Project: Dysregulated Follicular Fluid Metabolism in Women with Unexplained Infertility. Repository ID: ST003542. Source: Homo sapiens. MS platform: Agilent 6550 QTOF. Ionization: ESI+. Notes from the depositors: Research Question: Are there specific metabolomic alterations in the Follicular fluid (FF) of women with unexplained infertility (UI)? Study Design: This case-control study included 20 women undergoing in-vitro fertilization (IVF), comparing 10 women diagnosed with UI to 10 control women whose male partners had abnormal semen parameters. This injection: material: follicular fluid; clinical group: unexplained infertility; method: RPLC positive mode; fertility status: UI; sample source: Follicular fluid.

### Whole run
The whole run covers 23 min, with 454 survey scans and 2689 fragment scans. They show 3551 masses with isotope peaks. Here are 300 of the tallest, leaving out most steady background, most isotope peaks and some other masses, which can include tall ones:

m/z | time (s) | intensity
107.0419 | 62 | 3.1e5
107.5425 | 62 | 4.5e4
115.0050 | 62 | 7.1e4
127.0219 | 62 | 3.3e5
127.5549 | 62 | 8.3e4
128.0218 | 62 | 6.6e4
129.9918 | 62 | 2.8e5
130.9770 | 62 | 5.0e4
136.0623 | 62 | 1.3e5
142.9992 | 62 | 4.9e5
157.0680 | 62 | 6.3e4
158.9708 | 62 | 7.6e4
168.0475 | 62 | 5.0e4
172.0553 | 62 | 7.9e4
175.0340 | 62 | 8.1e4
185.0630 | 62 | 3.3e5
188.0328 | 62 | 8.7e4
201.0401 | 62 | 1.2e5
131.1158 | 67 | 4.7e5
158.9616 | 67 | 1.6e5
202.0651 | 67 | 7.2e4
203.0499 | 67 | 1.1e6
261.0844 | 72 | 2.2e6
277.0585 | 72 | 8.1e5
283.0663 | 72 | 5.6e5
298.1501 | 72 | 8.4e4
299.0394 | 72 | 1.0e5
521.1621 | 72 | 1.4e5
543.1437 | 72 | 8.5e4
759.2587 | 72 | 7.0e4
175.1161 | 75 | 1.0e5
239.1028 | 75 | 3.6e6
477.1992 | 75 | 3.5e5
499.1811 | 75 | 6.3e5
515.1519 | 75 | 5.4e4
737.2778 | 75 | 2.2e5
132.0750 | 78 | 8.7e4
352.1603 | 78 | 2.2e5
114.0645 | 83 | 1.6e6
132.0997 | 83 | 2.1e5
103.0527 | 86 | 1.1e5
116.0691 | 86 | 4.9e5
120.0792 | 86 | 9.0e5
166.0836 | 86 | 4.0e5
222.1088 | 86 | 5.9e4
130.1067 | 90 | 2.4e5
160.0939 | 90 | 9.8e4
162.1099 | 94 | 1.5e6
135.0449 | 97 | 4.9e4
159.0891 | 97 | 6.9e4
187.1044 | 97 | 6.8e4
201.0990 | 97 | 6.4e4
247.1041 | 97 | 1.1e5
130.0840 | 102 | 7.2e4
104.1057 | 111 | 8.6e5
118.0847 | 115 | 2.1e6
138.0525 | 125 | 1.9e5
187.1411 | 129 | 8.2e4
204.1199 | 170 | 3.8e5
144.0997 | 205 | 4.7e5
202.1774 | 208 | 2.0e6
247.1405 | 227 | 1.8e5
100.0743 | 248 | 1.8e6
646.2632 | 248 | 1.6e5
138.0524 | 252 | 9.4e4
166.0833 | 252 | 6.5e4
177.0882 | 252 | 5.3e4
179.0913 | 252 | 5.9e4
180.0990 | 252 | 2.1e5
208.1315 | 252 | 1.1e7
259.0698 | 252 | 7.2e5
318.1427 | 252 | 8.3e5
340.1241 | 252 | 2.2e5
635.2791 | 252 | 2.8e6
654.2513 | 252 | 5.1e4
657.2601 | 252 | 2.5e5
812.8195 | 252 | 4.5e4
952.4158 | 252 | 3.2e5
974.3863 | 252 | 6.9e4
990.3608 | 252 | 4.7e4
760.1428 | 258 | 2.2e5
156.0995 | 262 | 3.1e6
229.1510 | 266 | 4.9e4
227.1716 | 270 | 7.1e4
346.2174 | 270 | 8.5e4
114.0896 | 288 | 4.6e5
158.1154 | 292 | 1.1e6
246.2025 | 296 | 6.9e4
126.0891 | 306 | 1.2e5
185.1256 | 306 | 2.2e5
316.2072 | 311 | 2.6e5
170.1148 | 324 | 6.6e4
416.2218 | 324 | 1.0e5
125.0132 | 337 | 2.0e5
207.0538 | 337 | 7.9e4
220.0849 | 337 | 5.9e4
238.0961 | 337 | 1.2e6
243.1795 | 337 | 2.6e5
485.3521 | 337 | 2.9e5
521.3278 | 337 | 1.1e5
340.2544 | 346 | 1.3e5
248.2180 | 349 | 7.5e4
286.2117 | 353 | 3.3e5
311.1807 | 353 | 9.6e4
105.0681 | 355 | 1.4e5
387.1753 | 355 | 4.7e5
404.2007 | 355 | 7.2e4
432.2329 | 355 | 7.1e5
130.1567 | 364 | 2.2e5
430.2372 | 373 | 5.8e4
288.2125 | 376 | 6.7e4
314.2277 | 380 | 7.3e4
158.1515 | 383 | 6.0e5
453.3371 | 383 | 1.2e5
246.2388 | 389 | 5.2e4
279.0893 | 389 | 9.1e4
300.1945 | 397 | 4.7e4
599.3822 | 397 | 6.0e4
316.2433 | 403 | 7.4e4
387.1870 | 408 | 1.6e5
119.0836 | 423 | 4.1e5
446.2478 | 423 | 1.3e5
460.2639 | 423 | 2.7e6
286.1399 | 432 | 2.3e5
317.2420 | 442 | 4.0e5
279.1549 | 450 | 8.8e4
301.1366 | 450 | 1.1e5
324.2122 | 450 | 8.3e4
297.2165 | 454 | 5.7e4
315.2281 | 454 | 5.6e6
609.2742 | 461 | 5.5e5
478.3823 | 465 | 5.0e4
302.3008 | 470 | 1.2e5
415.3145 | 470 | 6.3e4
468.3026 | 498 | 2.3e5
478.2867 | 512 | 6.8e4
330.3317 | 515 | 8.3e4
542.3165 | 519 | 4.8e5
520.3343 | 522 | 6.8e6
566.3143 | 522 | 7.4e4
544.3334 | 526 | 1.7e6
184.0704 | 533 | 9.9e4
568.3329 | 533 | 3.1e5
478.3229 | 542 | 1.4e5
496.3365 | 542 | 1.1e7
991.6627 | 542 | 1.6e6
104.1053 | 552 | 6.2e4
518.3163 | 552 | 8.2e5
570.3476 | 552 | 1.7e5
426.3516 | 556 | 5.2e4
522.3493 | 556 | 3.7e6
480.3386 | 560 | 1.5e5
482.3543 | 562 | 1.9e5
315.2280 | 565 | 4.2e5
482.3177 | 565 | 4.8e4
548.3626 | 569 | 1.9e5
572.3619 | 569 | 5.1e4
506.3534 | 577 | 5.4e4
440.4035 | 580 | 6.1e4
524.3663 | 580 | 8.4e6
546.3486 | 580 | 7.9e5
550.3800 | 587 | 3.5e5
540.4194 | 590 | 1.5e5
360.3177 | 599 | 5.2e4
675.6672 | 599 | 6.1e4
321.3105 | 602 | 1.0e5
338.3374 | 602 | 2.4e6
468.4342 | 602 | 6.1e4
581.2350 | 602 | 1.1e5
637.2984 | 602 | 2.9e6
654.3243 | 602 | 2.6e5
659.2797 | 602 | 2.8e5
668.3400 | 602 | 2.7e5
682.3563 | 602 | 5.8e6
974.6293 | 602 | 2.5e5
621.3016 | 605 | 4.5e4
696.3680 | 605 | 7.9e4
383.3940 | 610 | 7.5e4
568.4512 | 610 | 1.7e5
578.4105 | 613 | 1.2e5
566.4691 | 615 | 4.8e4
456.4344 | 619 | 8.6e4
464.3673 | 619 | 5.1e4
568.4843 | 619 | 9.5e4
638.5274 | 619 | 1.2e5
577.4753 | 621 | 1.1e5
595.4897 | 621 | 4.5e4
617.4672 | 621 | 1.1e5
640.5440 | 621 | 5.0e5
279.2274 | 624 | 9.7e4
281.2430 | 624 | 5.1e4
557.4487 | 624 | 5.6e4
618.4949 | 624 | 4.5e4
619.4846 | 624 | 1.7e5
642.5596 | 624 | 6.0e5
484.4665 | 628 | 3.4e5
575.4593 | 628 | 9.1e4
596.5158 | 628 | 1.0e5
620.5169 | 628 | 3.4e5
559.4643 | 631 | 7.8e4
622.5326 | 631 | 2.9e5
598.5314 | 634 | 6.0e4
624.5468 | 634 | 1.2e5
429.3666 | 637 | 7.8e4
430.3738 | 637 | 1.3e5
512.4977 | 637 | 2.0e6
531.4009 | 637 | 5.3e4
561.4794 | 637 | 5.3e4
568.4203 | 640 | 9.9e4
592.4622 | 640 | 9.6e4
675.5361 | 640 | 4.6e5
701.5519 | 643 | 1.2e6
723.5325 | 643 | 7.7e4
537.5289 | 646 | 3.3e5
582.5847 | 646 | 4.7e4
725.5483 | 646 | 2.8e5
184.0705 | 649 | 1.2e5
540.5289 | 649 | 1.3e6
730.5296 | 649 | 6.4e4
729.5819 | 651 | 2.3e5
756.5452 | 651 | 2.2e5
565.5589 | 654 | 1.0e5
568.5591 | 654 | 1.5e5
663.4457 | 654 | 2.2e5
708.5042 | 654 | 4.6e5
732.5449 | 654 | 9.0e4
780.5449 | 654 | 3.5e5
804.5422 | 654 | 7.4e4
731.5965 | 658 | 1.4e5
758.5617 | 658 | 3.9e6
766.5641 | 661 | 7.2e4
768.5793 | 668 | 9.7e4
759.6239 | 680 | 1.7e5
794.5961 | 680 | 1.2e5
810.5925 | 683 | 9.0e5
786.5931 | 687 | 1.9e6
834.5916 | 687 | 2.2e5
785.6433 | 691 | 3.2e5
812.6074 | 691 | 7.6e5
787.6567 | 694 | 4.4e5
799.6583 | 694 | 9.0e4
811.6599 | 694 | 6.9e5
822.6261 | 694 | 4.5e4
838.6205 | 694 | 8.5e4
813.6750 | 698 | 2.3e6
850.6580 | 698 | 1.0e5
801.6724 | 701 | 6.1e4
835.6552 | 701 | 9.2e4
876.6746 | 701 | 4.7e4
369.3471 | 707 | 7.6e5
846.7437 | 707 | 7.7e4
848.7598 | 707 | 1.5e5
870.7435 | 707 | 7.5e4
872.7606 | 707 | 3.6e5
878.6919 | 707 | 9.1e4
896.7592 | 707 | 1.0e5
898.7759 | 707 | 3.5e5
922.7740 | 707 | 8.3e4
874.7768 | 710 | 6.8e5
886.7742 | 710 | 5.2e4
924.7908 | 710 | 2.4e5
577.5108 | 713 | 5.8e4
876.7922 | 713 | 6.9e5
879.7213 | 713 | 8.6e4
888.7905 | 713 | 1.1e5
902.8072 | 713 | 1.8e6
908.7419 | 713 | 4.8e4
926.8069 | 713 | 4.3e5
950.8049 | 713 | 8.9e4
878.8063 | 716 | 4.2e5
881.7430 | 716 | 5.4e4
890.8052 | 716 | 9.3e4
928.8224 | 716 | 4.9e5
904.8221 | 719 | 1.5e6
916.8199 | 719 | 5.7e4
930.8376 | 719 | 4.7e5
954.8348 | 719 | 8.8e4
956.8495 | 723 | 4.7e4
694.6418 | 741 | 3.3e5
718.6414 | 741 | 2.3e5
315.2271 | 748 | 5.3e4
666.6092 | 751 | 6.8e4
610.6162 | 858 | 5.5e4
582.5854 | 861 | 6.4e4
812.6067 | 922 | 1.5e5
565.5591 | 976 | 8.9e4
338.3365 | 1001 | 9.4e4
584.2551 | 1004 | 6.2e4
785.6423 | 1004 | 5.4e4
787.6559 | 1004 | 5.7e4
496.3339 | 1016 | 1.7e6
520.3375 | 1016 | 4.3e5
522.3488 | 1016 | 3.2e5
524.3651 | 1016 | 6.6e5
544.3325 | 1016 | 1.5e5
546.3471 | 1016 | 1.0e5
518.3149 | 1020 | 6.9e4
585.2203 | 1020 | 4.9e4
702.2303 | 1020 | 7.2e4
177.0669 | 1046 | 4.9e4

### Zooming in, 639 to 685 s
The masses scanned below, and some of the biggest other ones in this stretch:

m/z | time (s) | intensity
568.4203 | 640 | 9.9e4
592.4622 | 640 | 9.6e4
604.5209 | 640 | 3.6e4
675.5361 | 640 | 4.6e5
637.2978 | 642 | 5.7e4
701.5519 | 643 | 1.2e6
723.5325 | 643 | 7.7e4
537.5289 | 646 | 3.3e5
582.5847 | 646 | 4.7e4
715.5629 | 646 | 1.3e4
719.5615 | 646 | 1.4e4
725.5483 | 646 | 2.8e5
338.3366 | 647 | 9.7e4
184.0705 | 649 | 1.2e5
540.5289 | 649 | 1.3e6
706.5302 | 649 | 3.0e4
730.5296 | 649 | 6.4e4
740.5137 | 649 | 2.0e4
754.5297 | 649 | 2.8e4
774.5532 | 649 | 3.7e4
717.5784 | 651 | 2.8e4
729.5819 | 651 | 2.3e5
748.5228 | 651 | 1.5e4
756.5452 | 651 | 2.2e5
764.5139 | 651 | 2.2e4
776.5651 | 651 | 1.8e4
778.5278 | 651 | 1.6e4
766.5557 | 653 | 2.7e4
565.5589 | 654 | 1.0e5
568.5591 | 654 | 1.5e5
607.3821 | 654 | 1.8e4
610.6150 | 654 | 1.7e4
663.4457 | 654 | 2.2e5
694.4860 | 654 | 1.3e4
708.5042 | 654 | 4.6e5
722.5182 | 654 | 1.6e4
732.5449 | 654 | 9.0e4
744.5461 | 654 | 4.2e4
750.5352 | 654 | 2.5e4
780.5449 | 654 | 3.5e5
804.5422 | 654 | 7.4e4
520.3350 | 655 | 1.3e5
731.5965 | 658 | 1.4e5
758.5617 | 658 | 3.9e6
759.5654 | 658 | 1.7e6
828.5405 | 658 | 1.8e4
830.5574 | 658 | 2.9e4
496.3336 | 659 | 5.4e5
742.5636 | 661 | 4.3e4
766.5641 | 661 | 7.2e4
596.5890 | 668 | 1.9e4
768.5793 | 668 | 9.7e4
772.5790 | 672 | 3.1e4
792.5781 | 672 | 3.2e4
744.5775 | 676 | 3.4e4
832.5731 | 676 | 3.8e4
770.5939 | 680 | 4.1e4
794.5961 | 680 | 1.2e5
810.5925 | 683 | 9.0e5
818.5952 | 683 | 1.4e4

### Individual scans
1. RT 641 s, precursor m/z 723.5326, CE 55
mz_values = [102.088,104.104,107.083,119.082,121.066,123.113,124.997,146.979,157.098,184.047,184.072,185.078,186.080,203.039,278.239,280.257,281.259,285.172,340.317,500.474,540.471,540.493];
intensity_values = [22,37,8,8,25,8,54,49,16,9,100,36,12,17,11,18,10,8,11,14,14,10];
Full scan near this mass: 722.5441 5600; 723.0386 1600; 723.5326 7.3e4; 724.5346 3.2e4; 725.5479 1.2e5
Composition C39H77N2NaO6P+; not identified further. (p = 0.95). Class: Sphingolipids. Another ion of the same compound would help confirm this.
Assigned peaks:
  500.474 C32H63NNaO+
  340.317 C21H42NO2+
  280.257 C16H35NNaO+
  124.997 C4HN2O3+

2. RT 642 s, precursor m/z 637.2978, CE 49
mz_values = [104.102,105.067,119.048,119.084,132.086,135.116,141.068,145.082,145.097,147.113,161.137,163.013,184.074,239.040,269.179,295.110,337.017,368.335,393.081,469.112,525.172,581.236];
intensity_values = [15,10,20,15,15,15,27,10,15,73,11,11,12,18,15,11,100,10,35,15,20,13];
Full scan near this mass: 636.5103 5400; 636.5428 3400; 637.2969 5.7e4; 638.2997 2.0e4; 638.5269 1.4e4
Best ion formula, uncertain: C23H46N6NaO13+. (p = 0.66).
Ranked candidates for C23H46N6O13 [M+Na]+:
  Neomycin, NCC1OC(OC2C(CO)OC(OC3C(O)C(N)CC(N)C3OC3OC(CN)C(O)C(O)C3N)C2O)C(N)C(O)C1O 0.28
  not listed 0.72
Assigned peaks:
  581.236 C19H38N6NaO13+
  525.172 C15H30N6NaO13+
  469.112 C11H22N6NaO13+
  269.179 C9H25N4O5+
  161.137 C6H17N4O+
  141.068 C11H9+
  135.116 C10H15+
  119.084 C9H11+
  119.048 C8H7O+

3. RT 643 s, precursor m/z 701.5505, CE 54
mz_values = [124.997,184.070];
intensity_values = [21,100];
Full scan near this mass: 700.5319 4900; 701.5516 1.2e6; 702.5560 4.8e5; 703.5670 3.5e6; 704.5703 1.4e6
SM 34:2;O2, C39H77N2O6P, [M+H]+; sphingomyelin by its class-specific fragments. Sum composition; the individual chains are not resolved.
Assigned peaks:
  124.997 C4HN2O3+

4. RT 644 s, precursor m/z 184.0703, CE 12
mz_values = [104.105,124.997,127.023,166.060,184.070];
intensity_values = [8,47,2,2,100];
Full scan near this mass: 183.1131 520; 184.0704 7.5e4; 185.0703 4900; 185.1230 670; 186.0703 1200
Losses from the precursor: C3H9N to 124.997. Ranked ion formulas (unconfirmed): C7H10N3O3+, score 0.85. The first would be C7H9N3O3 as [M+H]+. Assuming C7H10N3O3+: assigned ions: 166.060 C7H8N3O2+, 124.997 C4HN2O3+. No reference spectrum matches.

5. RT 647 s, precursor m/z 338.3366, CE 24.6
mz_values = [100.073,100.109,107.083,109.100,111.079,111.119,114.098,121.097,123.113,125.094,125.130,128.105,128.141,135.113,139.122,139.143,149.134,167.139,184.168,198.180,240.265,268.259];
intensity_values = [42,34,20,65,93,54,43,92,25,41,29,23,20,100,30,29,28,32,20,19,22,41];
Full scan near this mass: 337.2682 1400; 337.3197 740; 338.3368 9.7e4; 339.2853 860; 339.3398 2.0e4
Small ions: 128.141 C8H18N+, 109.100 C8H13+. No formula scored well. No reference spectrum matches.

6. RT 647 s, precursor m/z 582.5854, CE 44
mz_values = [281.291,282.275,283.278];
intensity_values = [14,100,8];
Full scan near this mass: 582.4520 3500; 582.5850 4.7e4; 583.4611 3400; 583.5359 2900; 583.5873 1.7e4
Best ion formula, uncertain: C36H76N3O2+. Another ion of the same compound would help confirm this. Some main peaks are unassigned, so the spectrum may be mixed.

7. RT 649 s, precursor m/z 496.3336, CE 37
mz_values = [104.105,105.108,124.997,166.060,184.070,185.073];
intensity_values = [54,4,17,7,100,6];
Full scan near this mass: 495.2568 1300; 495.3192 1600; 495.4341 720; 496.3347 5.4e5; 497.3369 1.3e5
Composition C24H51NO7P+; not identified further. A better scan would help confirm this.

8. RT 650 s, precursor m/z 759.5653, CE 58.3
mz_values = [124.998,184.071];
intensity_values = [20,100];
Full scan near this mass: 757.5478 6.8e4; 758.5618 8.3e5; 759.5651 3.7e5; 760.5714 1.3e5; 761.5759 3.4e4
Probably PC 34:2, C42H80NO8P, as [M+H]+. The selected precursor is its M+1 isotope peak. (p = 0.82)

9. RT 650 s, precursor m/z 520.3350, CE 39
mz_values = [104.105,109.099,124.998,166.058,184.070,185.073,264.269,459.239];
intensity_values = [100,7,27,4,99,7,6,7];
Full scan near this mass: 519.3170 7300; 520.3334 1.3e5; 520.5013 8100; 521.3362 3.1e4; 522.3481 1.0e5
Level 3: LPC 18:2 | C26H50NO7P | [M+H]+. Double-bond position and branching are not determined.
Assigned peaks:
  104.105 C5H14NO+

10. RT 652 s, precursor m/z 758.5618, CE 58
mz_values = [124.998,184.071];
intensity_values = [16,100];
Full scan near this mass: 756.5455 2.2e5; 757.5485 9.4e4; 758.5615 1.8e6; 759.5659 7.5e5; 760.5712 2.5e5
[M+H]+ of PC 34:2, C42H80NO8P (rule-based lipid annotation).
Assigned peaks:
  184.071 C5H15NO4P+
  124.998 C2H6O4P+

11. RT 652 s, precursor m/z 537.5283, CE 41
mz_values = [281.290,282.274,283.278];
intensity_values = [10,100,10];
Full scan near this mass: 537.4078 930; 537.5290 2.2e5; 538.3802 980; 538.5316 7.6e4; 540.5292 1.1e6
Composition C34H69N2O2+; not identified further. A better scan would help confirm this. Some main peaks are unassigned, so the spectrum may be mixed.

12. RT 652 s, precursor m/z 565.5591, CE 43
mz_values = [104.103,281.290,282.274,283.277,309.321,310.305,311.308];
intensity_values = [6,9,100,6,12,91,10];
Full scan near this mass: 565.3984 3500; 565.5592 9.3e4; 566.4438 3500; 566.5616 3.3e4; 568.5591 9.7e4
Composition C36H73N2O2+; not identified further. A better scan would help confirm this. Some main peaks are unassigned, so the spectrum may be mixed.

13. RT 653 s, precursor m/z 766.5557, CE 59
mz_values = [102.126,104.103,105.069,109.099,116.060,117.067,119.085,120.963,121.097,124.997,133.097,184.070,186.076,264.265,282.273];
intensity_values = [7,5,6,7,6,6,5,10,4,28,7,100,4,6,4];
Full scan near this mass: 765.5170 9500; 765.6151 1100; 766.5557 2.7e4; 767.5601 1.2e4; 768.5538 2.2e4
Small ions: 119.085 C9H11+, 109.099 C8H13+, 105.069 C8H9+, 102.126 C6H16N+. No formula scored well. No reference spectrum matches.

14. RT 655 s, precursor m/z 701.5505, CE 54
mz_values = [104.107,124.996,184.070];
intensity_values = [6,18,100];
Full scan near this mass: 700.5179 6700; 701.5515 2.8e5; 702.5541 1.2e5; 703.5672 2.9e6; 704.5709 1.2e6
Fragments are those of a sphingomyelin. Mass fits SM 34:2;O2, C39H77N2O6P, as [M+H]+.
Assigned peaks:
  124.996 C4HN2O3+
  104.107 C5H14NO+

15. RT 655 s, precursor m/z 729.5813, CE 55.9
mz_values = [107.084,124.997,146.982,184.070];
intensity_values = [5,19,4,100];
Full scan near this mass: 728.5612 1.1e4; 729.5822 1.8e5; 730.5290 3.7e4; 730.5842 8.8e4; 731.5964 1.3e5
Composition C41H82N2O6P+; not identified further. A better scan would help confirm this.

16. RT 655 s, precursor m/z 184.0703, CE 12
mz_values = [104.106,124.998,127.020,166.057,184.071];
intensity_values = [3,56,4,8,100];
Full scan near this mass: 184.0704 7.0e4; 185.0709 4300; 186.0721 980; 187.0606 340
Losses from the precursor: C3H9N to 124.998. Ranked ion formulas (unconfirmed): C7H10N3O3+, score 0.88. The first would be C7H9N3O3 as [M+H]+. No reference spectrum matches.

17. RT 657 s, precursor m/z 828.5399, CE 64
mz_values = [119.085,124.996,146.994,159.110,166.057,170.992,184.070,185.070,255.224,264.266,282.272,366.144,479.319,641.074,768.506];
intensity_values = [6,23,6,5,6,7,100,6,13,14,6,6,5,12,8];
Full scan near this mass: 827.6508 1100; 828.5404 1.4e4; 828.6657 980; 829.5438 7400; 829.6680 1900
Composition C46H80NNaO8P+; not identified further. (p = 0.94). Class: Glycerophospholipids. Another ion of the same compound would help confirm this.
Assigned peaks:
  264.266 C18H34N+
  119.085 C9H11+

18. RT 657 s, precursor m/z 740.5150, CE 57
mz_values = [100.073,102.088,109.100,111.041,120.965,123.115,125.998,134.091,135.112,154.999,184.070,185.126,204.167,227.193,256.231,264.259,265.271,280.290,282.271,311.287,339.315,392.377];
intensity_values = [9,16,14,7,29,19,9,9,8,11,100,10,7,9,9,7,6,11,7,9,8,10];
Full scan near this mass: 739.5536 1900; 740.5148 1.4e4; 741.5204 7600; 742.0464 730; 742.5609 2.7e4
Composition C41H75NO8P+; not identified further. A better scan would help confirm this.

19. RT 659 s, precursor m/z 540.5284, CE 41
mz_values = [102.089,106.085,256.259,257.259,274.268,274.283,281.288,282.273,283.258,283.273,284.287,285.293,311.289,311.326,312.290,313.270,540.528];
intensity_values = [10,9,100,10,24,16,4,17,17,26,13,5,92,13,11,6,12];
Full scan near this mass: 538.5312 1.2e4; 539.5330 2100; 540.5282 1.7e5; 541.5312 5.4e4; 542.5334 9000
Composition C34H70NO3+; not identified further. A better scan would help confirm this. Some main peaks are unassigned, so the spectrum may be mixed.

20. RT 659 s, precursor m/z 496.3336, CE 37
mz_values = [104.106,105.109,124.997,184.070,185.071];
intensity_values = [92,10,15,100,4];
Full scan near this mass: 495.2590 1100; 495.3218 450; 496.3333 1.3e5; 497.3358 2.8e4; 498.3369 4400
Level 3: LPC 16:0 | C24H50NO7P | [M+H]+.
Assigned peaks:
  104.106 C5H14NO+

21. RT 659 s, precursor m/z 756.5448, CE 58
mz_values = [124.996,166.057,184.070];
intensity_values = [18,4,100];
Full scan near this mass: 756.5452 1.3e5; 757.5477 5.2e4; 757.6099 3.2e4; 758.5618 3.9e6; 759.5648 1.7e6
Composition C42H79NO8P+; not identified further. A better scan would help confirm this.

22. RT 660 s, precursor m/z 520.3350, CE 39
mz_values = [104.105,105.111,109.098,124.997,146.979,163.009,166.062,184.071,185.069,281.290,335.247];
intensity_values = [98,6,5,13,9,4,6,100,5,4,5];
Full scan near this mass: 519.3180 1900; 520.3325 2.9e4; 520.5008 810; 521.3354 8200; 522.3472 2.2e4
Composition C26H51NO7P+; not identified further. A better scan would help confirm this.

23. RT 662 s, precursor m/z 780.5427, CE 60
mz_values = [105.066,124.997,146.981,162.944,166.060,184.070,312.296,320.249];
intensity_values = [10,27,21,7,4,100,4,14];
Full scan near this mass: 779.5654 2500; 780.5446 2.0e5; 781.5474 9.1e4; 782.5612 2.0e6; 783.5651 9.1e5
Appears at about the same time as scan 10, and the two masses fit one molecule, C42H80NO8P, as [M+H]+ there and [M+Na]+ here. Without that clue: Composition C44H79NO8P+; not identified further. A better scan would help confirm this.

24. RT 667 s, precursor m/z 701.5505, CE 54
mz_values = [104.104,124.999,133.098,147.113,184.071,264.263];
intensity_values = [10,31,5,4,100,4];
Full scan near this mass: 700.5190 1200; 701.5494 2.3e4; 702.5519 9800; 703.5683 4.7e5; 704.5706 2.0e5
sphingomyelin; SM 34:2;O2; C39H77N2O6P; [M+H]+.
Assigned peaks:
  124.999 C2H6O4P+

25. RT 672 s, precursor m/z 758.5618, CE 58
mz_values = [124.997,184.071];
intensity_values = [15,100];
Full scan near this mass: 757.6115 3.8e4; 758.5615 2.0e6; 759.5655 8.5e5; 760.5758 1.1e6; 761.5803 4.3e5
Lipid: PC 34:2 (C42H80NO8P, [M+H]+).
Assigned peaks:
  184.071 C5H15NO4P+

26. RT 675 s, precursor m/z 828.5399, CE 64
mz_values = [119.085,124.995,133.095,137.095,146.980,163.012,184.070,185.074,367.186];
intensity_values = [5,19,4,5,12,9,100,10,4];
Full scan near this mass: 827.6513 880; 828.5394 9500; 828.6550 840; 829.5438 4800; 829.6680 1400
Composition C46H80NNaO8P+; not identified further. (p = 0.92). Class: Glycerophospholipids. Another ion of the same compound would help confirm this.
Assigned peaks:
  163.012 C3H9NaO4P+
  146.980 C2H5NaO4P+
  137.095 C9H13O+
  119.085 C9H11+

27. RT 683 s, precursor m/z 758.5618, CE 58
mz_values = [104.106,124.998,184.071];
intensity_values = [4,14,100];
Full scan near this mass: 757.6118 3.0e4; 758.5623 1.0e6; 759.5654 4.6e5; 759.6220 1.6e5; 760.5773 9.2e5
Lipid: PC 34:2 (C42H80NO8P, [M+H]+).
Assigned peaks:
  104.106 C5H14NO+

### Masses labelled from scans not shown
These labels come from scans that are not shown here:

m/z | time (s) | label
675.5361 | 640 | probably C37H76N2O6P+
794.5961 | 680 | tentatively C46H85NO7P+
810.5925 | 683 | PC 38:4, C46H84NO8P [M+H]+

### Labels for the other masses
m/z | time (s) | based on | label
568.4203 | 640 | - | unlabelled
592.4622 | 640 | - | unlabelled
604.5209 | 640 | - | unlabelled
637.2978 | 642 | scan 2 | tentatively C23H46N6NaO13+
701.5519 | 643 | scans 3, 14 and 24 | SM 34:2;O2, C39H77N2O6P [M+H]+
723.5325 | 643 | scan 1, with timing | probably [M+Na]+ of the molecule that gives 701.5519 (SM 34:2;O2)
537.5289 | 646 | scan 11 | probably C34H69N2O2+ (the spectrum may be mixed)
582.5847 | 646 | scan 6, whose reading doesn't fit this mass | unlabelled
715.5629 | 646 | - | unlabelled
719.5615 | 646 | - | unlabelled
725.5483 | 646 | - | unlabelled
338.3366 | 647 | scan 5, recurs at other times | unlabelled (perhaps background, or a peak's tail)
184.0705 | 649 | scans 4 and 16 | unlabelled
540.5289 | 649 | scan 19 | probably C34H70NO3+ (the spectrum may be mixed)
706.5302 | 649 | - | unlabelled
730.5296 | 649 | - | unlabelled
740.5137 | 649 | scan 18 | probably C41H75NO8P+
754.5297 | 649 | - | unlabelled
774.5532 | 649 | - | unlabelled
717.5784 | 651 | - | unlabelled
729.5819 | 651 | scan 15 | probably C41H82N2O6P+
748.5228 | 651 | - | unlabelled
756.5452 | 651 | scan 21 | probably C42H79NO8P+
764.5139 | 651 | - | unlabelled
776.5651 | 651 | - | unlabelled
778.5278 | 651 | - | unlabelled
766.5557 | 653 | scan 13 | unlabelled
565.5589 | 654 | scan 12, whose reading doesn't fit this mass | unlabelled
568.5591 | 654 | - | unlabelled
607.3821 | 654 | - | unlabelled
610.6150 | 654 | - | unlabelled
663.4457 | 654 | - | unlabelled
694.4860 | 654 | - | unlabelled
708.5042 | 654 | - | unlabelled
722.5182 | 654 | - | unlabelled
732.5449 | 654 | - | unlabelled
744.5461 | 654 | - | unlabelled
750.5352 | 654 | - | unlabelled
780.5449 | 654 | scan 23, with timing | probably C44H79NO8P+, though it may just be [M+Na]+ of the molecule that gives 758.5617 (PC 34:2)
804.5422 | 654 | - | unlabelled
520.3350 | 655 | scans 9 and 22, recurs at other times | LPC 18:2, C26H50NO7P [M+H]+ (perhaps background, or a peak's tail)
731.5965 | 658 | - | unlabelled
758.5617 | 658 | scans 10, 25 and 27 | PC 34:2, C42H80NO8P [M+H]+
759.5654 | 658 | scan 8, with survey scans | probably an isotope peak of 758.5617
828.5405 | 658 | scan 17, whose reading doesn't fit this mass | unlabelled
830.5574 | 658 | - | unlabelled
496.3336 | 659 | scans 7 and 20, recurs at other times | LPC 16:0, C24H50NO7P [M+H]+ (perhaps background, or a peak's tail)
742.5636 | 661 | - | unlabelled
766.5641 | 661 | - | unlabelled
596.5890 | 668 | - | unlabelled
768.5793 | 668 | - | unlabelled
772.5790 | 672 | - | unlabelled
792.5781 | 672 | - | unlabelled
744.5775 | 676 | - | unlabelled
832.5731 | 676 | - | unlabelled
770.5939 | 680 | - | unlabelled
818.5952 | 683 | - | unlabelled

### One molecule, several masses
- At 643 s, 2 masses probably come from one molecule, SM 34:2;O2 (C39H77N2O6P): 701.5519 [M+H]+ and 723.5325 [M+Na]+.